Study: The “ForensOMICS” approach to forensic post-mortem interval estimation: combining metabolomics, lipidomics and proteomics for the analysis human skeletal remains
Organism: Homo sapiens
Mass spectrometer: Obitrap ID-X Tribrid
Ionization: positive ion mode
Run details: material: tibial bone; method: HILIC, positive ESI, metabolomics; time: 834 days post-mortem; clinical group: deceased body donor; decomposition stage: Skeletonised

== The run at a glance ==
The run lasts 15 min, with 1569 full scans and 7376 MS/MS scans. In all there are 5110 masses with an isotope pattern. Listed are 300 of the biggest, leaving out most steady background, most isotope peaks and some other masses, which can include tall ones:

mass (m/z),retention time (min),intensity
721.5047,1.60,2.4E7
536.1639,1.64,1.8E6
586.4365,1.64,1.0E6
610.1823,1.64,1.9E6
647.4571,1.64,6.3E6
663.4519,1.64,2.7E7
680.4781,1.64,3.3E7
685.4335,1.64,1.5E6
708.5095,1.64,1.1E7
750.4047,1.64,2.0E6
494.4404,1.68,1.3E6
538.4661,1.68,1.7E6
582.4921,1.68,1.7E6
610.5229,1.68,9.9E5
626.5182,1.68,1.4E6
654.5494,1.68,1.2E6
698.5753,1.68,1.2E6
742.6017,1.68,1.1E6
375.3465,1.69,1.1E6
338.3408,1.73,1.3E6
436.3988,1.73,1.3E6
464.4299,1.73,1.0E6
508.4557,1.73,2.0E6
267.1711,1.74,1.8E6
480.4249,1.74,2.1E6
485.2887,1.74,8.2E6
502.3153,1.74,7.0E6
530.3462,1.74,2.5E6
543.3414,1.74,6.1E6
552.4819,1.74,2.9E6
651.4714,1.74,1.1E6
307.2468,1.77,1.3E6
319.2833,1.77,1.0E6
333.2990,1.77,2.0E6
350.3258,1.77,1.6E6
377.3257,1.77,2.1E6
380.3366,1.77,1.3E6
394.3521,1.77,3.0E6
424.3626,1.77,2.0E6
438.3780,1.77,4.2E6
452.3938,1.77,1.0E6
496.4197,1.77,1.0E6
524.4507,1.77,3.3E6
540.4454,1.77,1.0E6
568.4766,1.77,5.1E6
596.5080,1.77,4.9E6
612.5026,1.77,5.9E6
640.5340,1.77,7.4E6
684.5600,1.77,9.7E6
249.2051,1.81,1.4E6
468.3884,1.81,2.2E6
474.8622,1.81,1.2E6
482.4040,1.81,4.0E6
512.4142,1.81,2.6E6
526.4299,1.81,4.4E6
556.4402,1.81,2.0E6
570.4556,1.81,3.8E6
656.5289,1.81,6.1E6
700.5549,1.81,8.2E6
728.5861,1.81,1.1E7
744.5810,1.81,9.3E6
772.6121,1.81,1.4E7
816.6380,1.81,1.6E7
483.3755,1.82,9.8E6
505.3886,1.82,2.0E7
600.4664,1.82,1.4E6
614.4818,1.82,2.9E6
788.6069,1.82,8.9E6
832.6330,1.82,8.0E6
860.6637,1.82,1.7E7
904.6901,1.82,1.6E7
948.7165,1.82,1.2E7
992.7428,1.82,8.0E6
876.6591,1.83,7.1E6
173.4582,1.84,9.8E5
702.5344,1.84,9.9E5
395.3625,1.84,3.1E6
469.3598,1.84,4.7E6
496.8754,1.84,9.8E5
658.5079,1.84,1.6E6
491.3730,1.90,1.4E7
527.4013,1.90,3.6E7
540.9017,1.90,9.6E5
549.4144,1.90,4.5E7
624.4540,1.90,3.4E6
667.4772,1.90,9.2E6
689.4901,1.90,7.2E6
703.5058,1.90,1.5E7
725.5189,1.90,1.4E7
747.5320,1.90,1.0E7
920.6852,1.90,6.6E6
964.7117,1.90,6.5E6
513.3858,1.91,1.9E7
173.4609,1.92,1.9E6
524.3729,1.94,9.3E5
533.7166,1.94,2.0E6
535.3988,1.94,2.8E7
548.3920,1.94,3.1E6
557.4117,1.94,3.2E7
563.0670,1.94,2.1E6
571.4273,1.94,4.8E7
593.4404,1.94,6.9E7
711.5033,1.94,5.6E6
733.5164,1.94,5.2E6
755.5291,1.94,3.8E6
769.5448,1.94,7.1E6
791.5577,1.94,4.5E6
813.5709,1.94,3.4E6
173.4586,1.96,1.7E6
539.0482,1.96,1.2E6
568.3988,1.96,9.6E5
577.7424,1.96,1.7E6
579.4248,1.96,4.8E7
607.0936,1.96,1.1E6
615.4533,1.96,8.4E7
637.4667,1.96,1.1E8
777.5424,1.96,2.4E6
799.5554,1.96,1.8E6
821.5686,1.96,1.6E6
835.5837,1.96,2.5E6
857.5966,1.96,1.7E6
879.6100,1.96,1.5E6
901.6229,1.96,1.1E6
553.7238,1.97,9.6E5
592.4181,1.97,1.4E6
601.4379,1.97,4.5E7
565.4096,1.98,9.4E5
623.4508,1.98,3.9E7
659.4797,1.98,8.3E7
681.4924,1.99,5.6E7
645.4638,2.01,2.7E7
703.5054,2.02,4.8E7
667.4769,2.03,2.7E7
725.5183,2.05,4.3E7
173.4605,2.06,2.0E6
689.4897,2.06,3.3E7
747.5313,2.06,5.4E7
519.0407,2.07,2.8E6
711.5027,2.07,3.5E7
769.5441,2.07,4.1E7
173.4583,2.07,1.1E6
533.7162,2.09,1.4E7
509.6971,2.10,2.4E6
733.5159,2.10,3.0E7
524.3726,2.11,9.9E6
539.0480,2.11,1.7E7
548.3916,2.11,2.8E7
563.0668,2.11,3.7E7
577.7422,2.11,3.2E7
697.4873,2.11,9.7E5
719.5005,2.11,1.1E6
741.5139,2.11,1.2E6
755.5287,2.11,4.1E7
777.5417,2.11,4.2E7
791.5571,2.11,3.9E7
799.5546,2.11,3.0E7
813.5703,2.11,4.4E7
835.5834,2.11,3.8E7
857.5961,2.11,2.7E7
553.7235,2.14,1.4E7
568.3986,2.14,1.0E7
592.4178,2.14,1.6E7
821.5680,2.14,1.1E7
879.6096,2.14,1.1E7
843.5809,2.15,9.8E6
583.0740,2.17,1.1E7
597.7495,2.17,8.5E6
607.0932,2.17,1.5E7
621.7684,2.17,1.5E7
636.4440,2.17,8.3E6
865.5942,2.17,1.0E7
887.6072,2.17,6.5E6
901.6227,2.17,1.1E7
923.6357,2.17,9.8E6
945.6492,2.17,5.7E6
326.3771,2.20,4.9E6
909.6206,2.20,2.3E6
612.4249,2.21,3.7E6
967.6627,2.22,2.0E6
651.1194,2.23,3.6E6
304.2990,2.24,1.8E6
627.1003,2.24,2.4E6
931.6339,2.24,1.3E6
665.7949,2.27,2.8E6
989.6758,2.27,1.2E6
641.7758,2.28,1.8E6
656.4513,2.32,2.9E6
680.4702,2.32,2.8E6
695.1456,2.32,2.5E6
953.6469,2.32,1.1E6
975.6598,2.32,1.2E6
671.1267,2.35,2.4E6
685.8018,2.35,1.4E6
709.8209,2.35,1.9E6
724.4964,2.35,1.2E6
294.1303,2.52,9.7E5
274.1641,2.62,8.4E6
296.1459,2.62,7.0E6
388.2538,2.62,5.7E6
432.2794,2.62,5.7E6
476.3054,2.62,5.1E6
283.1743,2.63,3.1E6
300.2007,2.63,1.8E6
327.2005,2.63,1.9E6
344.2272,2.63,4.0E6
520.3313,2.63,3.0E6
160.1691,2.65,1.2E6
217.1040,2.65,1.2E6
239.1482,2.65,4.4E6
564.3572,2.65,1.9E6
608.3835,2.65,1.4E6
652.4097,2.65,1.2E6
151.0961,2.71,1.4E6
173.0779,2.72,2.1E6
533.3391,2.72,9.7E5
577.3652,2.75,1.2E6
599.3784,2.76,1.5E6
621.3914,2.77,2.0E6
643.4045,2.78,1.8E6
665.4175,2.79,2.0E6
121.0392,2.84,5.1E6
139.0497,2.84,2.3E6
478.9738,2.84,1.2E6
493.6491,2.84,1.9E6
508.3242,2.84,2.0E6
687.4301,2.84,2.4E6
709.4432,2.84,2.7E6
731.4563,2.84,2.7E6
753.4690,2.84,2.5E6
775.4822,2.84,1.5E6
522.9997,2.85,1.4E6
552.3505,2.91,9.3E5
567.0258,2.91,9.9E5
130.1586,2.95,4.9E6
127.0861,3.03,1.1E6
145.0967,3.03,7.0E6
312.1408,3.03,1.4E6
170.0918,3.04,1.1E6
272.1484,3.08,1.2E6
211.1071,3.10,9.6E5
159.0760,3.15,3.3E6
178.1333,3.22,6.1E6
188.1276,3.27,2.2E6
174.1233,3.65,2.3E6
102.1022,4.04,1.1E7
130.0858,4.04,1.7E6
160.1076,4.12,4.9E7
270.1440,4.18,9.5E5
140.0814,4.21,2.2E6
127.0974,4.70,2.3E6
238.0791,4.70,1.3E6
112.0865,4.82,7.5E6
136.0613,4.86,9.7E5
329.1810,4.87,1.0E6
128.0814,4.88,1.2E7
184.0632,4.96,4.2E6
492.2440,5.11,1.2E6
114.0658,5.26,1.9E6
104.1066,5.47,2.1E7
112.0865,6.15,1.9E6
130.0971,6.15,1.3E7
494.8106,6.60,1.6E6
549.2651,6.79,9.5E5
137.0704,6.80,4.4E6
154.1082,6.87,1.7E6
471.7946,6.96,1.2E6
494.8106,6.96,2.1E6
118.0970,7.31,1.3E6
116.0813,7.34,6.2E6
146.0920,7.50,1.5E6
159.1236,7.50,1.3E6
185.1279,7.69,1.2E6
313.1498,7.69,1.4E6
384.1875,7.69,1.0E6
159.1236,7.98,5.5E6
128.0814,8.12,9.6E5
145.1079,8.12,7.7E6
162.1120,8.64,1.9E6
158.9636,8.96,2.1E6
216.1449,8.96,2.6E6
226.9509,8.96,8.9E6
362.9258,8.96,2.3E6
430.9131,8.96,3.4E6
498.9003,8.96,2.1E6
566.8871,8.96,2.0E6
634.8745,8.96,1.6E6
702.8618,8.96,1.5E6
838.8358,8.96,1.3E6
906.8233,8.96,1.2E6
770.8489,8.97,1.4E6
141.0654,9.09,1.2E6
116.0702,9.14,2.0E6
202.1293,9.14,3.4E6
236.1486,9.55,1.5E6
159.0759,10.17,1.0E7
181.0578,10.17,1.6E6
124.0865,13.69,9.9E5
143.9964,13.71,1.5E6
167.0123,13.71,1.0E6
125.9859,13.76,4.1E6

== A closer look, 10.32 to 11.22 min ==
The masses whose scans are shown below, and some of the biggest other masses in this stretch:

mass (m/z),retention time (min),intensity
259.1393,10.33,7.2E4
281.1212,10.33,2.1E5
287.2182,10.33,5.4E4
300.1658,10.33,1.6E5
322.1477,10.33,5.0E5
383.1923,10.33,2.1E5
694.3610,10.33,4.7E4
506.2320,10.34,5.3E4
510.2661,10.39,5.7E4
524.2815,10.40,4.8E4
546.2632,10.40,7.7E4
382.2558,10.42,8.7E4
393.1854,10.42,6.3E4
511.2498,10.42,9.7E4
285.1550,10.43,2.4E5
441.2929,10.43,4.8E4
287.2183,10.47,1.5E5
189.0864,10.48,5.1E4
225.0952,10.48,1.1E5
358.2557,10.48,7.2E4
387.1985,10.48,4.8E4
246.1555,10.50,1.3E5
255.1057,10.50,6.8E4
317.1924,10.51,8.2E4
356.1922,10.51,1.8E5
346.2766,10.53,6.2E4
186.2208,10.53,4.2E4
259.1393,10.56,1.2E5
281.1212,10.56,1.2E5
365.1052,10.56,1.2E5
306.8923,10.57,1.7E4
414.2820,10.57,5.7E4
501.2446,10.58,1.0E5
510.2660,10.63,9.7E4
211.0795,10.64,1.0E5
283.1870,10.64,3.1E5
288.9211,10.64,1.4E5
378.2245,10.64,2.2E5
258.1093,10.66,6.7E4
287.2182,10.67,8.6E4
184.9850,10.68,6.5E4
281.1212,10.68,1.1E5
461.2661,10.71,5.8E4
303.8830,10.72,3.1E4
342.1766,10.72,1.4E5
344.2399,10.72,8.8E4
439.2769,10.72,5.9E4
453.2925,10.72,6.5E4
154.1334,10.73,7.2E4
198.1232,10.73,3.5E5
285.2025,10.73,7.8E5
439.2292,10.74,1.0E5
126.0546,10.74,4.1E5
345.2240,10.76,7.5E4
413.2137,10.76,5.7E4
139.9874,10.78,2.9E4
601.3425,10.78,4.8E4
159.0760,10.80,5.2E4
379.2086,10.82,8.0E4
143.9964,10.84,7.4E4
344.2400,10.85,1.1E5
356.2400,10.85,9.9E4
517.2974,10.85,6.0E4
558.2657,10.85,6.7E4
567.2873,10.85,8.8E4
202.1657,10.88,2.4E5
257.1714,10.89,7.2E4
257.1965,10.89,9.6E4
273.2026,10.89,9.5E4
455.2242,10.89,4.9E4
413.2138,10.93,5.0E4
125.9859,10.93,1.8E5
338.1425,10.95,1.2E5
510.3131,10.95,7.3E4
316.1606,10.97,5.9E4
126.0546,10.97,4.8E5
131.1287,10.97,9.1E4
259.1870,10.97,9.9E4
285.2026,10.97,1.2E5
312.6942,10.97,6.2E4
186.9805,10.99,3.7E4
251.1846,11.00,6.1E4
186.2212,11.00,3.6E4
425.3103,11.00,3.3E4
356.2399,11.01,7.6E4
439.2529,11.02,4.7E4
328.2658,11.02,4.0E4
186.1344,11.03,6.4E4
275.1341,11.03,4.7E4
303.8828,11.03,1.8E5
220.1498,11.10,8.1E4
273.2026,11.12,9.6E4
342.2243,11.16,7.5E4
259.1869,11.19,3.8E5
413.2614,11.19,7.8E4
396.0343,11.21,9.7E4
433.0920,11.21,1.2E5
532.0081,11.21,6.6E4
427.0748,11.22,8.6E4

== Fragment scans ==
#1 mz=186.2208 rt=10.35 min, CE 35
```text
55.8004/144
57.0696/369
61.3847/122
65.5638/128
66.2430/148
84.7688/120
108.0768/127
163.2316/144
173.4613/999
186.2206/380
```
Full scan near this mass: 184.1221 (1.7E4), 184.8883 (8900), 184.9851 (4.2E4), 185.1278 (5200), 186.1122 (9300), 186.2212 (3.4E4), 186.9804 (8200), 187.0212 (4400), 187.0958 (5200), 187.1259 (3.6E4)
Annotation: Composition C12H28N+; not identified further. This scan alone may not settle the call. Some main peaks are unassigned, so the spectrum may be mixed.

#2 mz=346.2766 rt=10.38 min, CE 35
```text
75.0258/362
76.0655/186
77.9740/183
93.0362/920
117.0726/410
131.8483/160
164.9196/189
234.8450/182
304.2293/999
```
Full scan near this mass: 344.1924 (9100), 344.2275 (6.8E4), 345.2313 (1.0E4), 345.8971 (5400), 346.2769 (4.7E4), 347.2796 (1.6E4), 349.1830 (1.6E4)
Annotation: Tentative formulas, best first: C19H40NO2S+ 0.10. Neutral losses: C3H6 to 304.2293.

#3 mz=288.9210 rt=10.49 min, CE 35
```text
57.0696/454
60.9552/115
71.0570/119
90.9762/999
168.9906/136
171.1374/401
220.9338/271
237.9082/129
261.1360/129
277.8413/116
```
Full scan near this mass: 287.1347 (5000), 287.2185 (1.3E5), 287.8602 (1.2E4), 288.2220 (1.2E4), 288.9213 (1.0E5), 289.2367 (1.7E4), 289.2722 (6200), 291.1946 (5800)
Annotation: Unknown.

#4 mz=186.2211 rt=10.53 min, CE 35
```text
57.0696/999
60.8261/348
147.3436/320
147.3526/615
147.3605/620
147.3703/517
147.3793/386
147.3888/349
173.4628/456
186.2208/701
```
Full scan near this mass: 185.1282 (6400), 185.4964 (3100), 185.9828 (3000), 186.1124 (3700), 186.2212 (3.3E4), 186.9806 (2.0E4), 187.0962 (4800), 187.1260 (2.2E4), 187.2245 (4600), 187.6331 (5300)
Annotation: Composition C12H28N+; not identified further. This scan alone may not settle the call. Some main peaks are unassigned, so the spectrum may be mixed.

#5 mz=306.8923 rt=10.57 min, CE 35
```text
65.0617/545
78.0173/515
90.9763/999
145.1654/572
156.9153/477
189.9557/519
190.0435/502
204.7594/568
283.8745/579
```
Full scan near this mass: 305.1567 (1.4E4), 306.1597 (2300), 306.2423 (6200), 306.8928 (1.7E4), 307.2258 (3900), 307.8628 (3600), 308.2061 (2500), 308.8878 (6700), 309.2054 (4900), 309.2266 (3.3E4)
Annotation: Reads as inorganic or metal-containing ion. This scan alone may not settle the call. Estimated probability 0.78.

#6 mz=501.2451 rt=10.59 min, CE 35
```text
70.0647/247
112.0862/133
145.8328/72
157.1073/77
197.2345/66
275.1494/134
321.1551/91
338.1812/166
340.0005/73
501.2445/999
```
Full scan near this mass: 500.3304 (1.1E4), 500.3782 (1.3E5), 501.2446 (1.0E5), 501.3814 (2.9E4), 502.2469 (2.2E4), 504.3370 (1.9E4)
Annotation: [M+H]+ of C24H32N6O6; a weak lead is Arg-Tyr-Tyr, NC(N)=NCCCC(N)C(=O)NC(Cc1ccc(O)cc1)C(=O)NC(Cc1ccc(O)cc1)C(=O)O or something close to it. Estimated probability 0.66. Class: Polypeptides. This scan alone may not settle the call.
Peak formulas, by exact mass:
m/z 70.0647 C4H8N+
m/z 112.0862 C5H10N3+
m/z 157.1073 C6H13N4O+
m/z 275.1494 C14H19N4O2+
m/z 321.1551 C15H21N4O4+ (C9H12N2O2 lost)
m/z 338.1812 C15H24N5O4+ (C9H9NO2 lost)
m/z 501.2445 precursor

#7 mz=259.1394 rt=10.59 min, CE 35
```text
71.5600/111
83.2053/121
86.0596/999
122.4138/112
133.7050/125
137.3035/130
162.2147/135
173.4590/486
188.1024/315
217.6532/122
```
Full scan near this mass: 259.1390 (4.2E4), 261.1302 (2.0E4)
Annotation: Ion formula probably C10H19N4O4+. Some main peaks are unassigned, so the spectrum may be mixed.

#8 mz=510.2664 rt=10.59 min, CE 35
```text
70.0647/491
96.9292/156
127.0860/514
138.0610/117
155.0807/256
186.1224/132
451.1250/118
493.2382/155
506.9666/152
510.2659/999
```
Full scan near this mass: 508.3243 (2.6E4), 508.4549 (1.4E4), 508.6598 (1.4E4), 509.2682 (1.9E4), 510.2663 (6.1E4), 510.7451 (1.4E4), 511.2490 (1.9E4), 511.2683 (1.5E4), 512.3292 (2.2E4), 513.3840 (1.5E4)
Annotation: Ion formula probably C22H36N7O7+. Estimated probability 0.50.
Candidates for C22H35N7O7 [M+H]+, with the chance of each:
CC(NC(=O)C1CCCN1C(=O)CNC(=O)C1CC(O)CN1C(=O)C1CCCN1C(=O)CN)C(N)=O (in silico) 13%
other 87%
Peak formulas, by exact mass:
m/z 70.0647 C4H8N+
m/z 127.0860 C6H11N2O+
m/z 155.0807 C7H11N2O2+
m/z 186.1224 C8H16N3O2+
m/z 493.2382 C22H33N6O7+ (NH3 lost)
m/z 510.2659 precursor

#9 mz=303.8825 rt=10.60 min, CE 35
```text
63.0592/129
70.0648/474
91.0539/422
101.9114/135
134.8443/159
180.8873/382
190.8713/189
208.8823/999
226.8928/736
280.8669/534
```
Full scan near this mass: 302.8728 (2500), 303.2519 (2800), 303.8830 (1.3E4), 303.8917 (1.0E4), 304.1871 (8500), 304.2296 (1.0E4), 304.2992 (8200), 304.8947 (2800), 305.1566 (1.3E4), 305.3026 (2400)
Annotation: Reads as inorganic or metal-containing ion. Estimated probability 0.80. The spectrum may be mixed.

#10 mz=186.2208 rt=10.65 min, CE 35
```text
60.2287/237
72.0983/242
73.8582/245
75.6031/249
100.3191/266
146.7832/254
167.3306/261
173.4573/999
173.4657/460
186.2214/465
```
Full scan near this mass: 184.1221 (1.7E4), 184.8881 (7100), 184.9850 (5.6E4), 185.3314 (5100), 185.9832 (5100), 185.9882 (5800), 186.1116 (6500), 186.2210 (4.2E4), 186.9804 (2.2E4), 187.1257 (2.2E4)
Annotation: Composition C12H28N+; not identified further. This scan alone may not settle the call. Some main peaks are unassigned, so the spectrum may be mixed.

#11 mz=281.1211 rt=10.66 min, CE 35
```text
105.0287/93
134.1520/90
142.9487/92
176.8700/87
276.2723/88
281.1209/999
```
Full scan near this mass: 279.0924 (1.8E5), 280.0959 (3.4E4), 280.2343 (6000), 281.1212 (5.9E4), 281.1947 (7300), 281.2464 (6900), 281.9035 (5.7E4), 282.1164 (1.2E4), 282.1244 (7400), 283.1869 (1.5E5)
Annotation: Ion formula probably C10H18N4NaO4+. Another ion of the same compound would help confirm this.

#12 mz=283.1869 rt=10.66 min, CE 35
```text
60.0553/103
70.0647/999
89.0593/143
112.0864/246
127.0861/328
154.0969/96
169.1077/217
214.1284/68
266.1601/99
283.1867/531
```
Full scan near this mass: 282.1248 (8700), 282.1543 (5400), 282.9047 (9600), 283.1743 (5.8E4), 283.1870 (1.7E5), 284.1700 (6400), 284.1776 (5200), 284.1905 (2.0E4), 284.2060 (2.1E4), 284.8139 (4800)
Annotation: C12H23N6O2+; most likely C12H22N6O2 as [M+H]+. No structure assigned. Estimated probability 0.84. Class: Carboxylic acids and derivatives.
Peak formulas, by exact mass:
m/z 70.0647 C4H8N+
m/z 112.0864 C5H10N3+ (C7H13N3O2 lost)
m/z 127.0861 C6H11N2O+ (C6H12N4O lost)
m/z 154.0969 C7H12N3O+ (C5H11N3O lost)
m/z 169.1077 C7H13N4O+ (C5H10N2O lost)
m/z 214.1284 C8H16N5O2+ (C4H7N lost)
m/z 266.1601 C12H20N5O2+ (NH3 lost)
m/z 283.1867 precursor

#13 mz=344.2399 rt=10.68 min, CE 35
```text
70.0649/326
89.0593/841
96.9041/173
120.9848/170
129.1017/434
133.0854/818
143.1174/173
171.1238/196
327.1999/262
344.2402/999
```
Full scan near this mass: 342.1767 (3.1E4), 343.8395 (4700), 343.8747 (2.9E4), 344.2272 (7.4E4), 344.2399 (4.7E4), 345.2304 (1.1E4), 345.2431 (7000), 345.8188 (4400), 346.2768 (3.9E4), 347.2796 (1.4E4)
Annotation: Not annotated. The spectrum may be mixed.

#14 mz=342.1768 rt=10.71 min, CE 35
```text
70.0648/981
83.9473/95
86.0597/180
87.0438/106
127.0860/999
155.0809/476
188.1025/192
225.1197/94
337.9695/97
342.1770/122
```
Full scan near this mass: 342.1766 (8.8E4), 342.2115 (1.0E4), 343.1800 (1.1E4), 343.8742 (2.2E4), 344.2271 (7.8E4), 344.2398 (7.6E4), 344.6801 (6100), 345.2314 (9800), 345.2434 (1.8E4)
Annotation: Not annotated.

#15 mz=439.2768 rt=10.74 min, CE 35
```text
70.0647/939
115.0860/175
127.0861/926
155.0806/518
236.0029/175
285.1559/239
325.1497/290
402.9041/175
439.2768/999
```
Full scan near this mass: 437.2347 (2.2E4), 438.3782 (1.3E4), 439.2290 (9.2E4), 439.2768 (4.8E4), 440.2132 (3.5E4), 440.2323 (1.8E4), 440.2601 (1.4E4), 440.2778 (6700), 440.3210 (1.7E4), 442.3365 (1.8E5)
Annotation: Unassigned. The spectrum may be mixed.

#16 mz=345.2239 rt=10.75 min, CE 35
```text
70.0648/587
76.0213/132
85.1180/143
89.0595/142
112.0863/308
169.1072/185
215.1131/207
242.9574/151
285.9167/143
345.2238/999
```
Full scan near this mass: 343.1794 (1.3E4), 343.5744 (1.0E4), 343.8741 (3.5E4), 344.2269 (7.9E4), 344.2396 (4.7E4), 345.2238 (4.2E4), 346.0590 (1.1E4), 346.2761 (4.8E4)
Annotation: C14H29N6O4+; most likely C14H28N6O4 as [M+H]+. No structure assigned. This scan alone may not settle the call. Estimated probability 0.90.
Peak formulas, by exact mass:
m/z 70.0648 C4H8N+
m/z 112.0863 C5H10N3+
m/z 169.1072 C7H13N4O+ (C7H16N2O3 lost)
m/z 215.1131 C8H15N4O3+ (C6H14N2O lost)
m/z 345.2238 precursor

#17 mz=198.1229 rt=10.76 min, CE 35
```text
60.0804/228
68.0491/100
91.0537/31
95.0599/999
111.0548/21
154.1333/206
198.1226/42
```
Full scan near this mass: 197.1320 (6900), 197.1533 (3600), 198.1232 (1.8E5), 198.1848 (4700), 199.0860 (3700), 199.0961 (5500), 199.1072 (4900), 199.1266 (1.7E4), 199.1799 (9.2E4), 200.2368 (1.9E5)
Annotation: Likely Hercynine, C[N+](C)(C)C(Cc1cnc[nH]1)C(=O)[O-] (C9H15N3O2, [M+H]+). Estimated probability 0.71. Class: Carboxylic acids and derivatives.
Candidates for C9H15N3O2 [M+H]+, with the chance of each:
Hercynine, C[N+](C)(C)C(Cc1cnc[nH]1)C(=O)[O-] 71%
other 29%
Peak formulas, by exact mass:
m/z 60.0804 C3H10N+ protonated trimethylamine
m/z 68.0491 C4H6N+ (C5H10N2O2 lost)
m/z 95.0599 C5H7N2+ (C4H9NO2 lost)
m/z 154.1333 C8H16N3+ (CO2 lost)
m/z 198.1226 precursor

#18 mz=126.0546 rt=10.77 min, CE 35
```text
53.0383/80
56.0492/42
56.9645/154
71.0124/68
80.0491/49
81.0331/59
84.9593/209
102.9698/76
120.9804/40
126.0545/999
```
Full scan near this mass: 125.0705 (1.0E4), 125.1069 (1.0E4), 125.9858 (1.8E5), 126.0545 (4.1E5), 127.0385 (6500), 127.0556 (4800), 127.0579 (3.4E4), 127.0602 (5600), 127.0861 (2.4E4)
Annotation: C6H8NO2+; most likely C6H7NO2 as [M+H]+. No structure assigned.

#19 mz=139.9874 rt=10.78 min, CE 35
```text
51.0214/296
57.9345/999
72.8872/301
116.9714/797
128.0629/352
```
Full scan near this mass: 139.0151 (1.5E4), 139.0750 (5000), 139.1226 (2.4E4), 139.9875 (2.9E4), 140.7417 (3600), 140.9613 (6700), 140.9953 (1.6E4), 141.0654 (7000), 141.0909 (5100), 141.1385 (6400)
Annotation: Reads as inorganic or metal-containing ion. Estimated probability 0.65.

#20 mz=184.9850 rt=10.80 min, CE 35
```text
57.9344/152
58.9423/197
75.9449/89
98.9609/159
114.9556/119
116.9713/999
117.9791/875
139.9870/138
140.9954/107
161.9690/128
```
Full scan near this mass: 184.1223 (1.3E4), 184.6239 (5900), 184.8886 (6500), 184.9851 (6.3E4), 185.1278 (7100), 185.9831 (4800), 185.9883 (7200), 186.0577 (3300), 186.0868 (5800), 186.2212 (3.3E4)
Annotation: Reads as inorganic or metal-containing ion. Estimated probability 0.80.

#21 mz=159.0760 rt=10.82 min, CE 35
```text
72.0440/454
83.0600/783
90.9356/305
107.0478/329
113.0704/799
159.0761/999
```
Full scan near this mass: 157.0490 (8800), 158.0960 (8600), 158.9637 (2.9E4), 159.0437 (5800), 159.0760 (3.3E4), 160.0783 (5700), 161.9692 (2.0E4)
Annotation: [M+H]+ of C6H10N2O3; best candidate, uncertain: 5-hydroxyectoine, CC1=NC(C(=O)O)C(O)CN1. Estimated probability 0.59. Class: Carboxylic acids and derivatives. The spectrum may be mixed.
Candidates for C6H10N2O3 [M+H]+, with the chance of each:
5-hydroxyectoine, CC1=NC(C(=O)O)C(O)CN1 59%
5-hydroxy-2-methylidene-1,3-diazinane-4-carboxylic acid, C=C1NCC(O)C(C(=O)O)N1 11%
O=C(O)C1CCN=C(CO)N1 4%
other 26%
Peak formulas, by exact mass:
m/z 72.0440 C3H6NO+ (C3H5NO2 lost)
m/z 83.0600 C4H7N2+ (C2H4O3 lost)
m/z 113.0704 C5H9N2O+ (CH2O2 lost)
m/z 159.0761 precursor

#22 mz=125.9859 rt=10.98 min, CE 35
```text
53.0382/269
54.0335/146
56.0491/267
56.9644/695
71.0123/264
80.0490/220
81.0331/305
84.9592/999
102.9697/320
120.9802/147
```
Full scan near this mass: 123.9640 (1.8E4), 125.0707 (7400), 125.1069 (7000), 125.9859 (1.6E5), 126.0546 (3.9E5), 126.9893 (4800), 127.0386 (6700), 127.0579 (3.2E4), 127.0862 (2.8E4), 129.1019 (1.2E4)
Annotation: Likely calcium adduct ion: CaC3H4NO2+. Estimated probability 0.65. The spectrum may be mixed.

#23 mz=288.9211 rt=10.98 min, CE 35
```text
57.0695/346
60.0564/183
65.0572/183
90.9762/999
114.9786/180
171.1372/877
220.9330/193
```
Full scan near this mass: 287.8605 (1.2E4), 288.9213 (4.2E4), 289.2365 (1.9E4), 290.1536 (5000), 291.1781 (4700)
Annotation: No annotation.

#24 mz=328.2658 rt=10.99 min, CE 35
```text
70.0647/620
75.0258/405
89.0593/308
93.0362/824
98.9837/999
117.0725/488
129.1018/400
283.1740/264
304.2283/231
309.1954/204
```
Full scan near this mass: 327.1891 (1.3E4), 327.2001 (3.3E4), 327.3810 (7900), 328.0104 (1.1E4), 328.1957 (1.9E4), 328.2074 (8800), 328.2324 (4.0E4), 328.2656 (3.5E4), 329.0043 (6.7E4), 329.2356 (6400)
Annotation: Not annotated. The spectrum may be mixed.

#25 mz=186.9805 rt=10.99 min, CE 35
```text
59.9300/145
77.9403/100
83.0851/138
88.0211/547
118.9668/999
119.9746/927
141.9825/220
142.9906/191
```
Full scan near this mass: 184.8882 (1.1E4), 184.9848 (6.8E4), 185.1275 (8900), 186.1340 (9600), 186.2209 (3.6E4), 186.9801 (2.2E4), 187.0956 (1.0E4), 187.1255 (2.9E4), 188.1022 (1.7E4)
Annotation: Reads as inorganic or metal-containing ion. Estimated probability 0.80. The spectrum may be mixed.

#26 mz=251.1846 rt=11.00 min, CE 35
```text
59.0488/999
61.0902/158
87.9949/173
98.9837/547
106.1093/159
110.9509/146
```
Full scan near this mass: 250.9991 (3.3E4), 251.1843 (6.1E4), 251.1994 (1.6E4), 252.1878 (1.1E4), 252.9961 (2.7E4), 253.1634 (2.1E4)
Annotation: Ion formula probably C12H27O5+. This scan alone may not settle the call.

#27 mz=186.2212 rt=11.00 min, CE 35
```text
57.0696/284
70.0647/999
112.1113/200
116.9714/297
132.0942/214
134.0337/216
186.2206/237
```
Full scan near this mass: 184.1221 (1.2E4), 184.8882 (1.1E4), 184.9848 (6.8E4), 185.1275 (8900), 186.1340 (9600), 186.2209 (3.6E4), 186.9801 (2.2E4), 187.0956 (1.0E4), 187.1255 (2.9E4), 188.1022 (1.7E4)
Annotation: Composition C12H28N+; not identified further. This scan alone may not settle the call.

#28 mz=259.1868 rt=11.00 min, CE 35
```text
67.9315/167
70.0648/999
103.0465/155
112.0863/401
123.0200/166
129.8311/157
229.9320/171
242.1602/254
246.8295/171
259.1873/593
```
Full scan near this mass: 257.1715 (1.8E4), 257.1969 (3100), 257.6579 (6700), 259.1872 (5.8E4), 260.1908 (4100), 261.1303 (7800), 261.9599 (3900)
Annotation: Composition C10H23N6O2+; not identified further. Estimated probability 0.98. Class: Carboxylic acids and derivatives. This scan alone may not settle the call.
Peak formulas, by exact mass:
m/z 70.0648 C4H8N+ (C6H15N5O2 lost)
m/z 112.0863 C5H10N3+ (C5H13N3O2 lost)
m/z 242.1602 C10H20N5O2+ (NH3 lost)
m/z 259.1873 precursor

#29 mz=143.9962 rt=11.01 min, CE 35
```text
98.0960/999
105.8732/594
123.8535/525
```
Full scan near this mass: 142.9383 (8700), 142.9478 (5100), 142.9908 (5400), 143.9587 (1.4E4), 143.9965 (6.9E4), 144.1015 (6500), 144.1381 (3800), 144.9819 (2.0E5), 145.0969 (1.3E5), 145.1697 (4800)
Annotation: Reads as inorganic or metal-containing ion. This scan alone may not settle the call. Estimated probability 0.77.

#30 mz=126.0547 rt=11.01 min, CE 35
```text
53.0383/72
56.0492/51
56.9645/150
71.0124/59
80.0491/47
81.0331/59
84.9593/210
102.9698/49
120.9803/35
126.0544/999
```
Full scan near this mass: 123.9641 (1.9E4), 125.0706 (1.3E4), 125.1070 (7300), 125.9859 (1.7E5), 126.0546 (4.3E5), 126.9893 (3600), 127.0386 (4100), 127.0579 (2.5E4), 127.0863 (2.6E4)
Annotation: C6H8NO2+; most likely C6H7NO2 as [M+H]+. No structure assigned.

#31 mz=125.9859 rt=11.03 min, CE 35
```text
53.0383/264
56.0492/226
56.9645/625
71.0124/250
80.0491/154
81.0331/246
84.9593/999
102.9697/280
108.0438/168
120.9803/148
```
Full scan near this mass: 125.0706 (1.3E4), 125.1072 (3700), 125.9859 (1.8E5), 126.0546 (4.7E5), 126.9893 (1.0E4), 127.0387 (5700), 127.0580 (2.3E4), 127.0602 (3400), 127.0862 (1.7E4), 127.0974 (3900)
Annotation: Likely calcium adduct ion: CaC3H4NO2+. Estimated probability 0.65. The spectrum may be mixed.

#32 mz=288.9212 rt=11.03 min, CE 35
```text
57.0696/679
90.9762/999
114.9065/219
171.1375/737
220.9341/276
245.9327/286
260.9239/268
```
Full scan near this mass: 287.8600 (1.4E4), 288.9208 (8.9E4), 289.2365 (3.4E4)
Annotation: Unknown.

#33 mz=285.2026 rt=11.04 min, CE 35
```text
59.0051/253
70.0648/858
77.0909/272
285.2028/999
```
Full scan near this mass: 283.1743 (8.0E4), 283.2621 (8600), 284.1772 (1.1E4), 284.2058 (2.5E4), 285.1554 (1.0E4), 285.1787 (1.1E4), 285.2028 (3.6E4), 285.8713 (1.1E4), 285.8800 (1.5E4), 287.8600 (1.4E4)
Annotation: C12H25N6O2+; most likely C12H24N6O2 as [M+H]+. No structure assigned. Estimated probability 0.93. Class: Carboxylic acids and derivatives. This scan alone may not settle the call.
Candidates for C12H24N6O2 [M+H]+, with the chance of each:
N=C(N)NCCCCNC(=O)C1CCCN1C(=O)CN (in silico) 20%
other 80%
Peak formulas, by exact mass:
m/z 70.0648 C4H8N+
m/z 285.2028 precursor

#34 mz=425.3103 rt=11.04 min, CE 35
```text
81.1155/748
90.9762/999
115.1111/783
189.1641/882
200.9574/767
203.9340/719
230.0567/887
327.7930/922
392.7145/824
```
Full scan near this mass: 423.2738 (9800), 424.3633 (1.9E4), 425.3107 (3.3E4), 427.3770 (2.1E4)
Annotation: Ion formula probably C21H45O8+. This scan alone may not settle the call. Some main peaks are unassigned, so the spectrum may be mixed.

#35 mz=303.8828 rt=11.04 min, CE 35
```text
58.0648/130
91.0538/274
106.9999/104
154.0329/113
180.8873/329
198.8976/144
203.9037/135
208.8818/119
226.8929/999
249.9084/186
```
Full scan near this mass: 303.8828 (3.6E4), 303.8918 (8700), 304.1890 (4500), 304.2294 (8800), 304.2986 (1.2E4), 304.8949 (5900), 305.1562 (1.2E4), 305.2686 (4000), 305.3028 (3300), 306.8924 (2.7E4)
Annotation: Reads as inorganic or metal-containing ion. Estimated probability 0.80.

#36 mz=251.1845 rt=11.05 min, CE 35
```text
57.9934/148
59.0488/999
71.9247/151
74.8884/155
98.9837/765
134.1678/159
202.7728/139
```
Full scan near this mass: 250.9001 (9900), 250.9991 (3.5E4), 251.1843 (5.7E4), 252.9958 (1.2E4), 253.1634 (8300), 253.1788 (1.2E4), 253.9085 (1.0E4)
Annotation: Ion formula probably C12H27O5+. This scan alone may not settle the call. Some main peaks are unassigned, so the spectrum may be mixed.

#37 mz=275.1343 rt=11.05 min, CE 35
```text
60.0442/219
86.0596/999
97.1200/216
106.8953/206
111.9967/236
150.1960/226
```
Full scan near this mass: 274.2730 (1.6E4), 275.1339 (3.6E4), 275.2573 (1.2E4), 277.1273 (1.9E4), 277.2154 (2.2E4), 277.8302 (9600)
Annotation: C10H19N4O5+; most likely C10H18N4O5 as [M+H]+. No structure assigned. This scan alone may not settle the call. Estimated probability 0.73.
Candidates for C10H18N4O5 [M+H]+, with the chance of each:
NC(=O)CNC(=O)C1CC(O)CN1C(=O)C(N)CO (in silico) 15%
other 85%
Peak formulas, by exact mass:
m/z 60.0442 C2H6NO+
m/z 86.0596 C4H8NO+ (C6H11N3O4 lost)

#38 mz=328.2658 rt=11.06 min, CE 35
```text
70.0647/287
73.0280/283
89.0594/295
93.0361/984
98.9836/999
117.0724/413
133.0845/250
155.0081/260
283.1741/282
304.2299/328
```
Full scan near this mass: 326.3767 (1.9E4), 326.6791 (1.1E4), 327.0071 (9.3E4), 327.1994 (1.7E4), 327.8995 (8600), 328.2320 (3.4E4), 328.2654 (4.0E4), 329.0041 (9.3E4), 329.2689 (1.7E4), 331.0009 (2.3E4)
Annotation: Not annotated. The spectrum may be mixed.

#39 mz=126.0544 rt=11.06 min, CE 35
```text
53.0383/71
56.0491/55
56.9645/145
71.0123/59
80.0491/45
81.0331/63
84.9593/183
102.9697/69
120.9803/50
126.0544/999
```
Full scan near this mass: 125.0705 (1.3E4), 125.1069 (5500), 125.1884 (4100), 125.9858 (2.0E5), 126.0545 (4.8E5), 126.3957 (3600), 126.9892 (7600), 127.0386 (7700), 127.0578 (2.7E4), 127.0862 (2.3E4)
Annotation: C6H8NO2+; most likely C6H7NO2 as [M+H]+. No structure assigned.

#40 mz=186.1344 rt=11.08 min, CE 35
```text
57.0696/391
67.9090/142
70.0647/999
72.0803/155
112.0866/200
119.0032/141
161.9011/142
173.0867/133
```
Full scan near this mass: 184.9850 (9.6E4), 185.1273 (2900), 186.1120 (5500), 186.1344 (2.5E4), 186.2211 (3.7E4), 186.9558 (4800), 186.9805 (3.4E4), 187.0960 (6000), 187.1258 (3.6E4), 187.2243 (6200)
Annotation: Ion formula probably C7H16N5O+. Estimated probability 0.68. The spectrum may be mixed.
Peak formulas, by exact mass:
m/z 57.0696 C4H9+ (C3H7N5O lost)
m/z 70.0647 C4H8N+ (C3H8N4O lost)
m/z 72.0803 C4H10N+ (C3H6N4O lost)
m/z 112.0866 C5H10N3+ (C2H6N2O lost)

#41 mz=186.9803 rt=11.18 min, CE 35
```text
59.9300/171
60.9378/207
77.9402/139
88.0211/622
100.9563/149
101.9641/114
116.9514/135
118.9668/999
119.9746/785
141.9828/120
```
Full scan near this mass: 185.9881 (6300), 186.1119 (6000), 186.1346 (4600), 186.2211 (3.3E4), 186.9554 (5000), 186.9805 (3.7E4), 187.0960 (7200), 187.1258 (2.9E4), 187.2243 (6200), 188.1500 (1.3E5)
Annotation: Reads as inorganic or metal-containing ion. Estimated probability 0.80. The spectrum may be mixed.

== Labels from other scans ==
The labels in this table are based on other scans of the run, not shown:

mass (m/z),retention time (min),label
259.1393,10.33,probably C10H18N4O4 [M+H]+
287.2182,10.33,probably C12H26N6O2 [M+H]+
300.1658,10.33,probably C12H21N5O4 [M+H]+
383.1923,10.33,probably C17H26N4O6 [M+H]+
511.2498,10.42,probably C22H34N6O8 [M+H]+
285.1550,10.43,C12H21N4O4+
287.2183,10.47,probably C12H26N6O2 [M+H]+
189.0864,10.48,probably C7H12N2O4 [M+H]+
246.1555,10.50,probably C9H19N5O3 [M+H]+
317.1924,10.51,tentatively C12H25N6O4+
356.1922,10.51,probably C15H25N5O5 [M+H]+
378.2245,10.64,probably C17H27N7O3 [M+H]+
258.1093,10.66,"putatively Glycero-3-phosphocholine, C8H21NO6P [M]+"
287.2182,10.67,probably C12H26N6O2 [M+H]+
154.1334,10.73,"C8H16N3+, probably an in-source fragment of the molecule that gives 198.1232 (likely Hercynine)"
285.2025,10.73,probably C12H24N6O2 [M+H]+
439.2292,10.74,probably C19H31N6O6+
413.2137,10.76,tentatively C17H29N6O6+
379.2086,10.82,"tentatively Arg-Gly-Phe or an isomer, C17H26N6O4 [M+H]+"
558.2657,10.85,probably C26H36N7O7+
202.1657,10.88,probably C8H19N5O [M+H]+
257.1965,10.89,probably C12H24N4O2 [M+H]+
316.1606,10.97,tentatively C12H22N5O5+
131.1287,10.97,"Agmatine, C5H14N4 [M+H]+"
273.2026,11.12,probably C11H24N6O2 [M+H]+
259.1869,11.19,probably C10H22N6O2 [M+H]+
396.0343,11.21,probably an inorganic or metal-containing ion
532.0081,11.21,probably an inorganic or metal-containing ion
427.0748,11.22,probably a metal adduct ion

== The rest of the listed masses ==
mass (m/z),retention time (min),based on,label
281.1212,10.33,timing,probably [M+Na]+ of the molecule that gives 259.1393 (C10H18N4O4)
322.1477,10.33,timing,probably [M+Na]+ of the molecule that gives 300.1658 (C12H21N5O4)
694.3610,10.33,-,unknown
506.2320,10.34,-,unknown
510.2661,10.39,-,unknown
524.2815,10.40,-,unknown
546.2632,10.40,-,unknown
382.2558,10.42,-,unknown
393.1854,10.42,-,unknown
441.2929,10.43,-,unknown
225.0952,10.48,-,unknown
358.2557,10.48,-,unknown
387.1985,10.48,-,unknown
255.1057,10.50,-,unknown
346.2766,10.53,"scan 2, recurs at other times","unknown (perhaps background, or a peak's tail)"
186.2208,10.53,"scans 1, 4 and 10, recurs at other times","probably C12H28N+ (the spectrum may be mixed) (perhaps background, or a peak's tail)"
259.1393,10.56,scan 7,tentatively C10H19N4O4+ (the spectrum may be mixed)
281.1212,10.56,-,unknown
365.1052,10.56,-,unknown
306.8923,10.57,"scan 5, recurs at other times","probably an inorganic or metal-containing ion (perhaps background, or a peak's tail)"
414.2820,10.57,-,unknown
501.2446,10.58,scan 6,"tentatively Arg-Tyr-Tyr or an isomer, C24H32N6O6 [M+H]+"
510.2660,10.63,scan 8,tentatively C22H36N7O7+
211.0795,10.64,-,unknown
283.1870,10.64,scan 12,probably C12H22N6O2 [M+H]+
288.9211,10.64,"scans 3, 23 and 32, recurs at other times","unknown (perhaps background, or a peak's tail)"
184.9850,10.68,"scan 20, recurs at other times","probably an inorganic or metal-containing ion (perhaps background, or a peak's tail)"
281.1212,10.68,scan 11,tentatively C10H18N4NaO4+
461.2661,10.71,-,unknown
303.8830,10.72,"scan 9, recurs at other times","probably an inorganic or metal-containing ion (perhaps background, or a peak's tail)"
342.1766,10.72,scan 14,unknown
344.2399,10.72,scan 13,unknown
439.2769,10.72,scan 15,unknown
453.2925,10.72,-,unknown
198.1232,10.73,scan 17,"likely Hercynine, C9H15N3O2 [M+H]+"
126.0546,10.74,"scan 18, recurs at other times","probably C6H7NO2 [M+H]+ (perhaps background, or a peak's tail)"
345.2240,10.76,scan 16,probably C14H28N6O4 [M+H]+
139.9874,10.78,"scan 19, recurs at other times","probably an inorganic or metal-containing ion (perhaps background, or a peak's tail)"
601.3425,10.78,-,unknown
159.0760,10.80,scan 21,"tentatively 5-hydroxyectoine, C6H10N2O3 [M+H]+ (the spectrum may be mixed)"
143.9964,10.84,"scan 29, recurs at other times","probably an inorganic or metal-containing ion (perhaps background, or a peak's tail)"
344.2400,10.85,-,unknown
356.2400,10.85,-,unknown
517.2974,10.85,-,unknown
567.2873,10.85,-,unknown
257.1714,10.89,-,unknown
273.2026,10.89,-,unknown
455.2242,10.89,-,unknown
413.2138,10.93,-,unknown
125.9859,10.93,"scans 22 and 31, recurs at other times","probably a calcium adduct ion (perhaps background, or a peak's tail)"
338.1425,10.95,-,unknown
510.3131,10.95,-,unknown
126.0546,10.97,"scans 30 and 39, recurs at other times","probably C6H7NO2 [M+H]+ (perhaps background, or a peak's tail)"
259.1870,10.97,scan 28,probably C10H23N6O2+
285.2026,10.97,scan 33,probably C12H24N6O2 [M+H]+
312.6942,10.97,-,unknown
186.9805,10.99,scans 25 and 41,probably an inorganic or metal-containing ion
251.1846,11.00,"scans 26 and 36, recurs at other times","tentatively C12H27O5+ (perhaps background, or a peak's tail)"
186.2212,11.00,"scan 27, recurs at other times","probably C12H28N+ (perhaps background, or a peak's tail)"
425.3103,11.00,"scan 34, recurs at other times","tentatively C21H45O8+ (the spectrum may be mixed) (perhaps background, or a peak's tail)"
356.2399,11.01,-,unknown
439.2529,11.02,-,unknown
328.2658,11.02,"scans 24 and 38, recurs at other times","unknown (perhaps background, or a peak's tail)"
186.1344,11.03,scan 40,tentatively C7H16N5O+ (the spectrum may be mixed)
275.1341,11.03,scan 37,probably C10H18N4O5 [M+H]+
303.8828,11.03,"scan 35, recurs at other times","probably an inorganic or metal-containing ion (perhaps background, or a peak's tail)"
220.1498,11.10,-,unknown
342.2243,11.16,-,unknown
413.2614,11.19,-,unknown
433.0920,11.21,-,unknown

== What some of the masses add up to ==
- At 10.33 min, 2 masses probably come from one molecule, C12H21N5O4: 300.1658 [M+H]+ and 322.1477 [M+Na]+.
- At 10.33 min, 2 masses probably come from one molecule, C10H18N4O4: 259.1393 [M+H]+ and 281.1212 [M+Na]+.
- At 10.73 min, 2 masses probably come from one molecule, likely Hercynine (C9H15N3O2): 198.1232 [M+H]+ and 154.1334 fragment.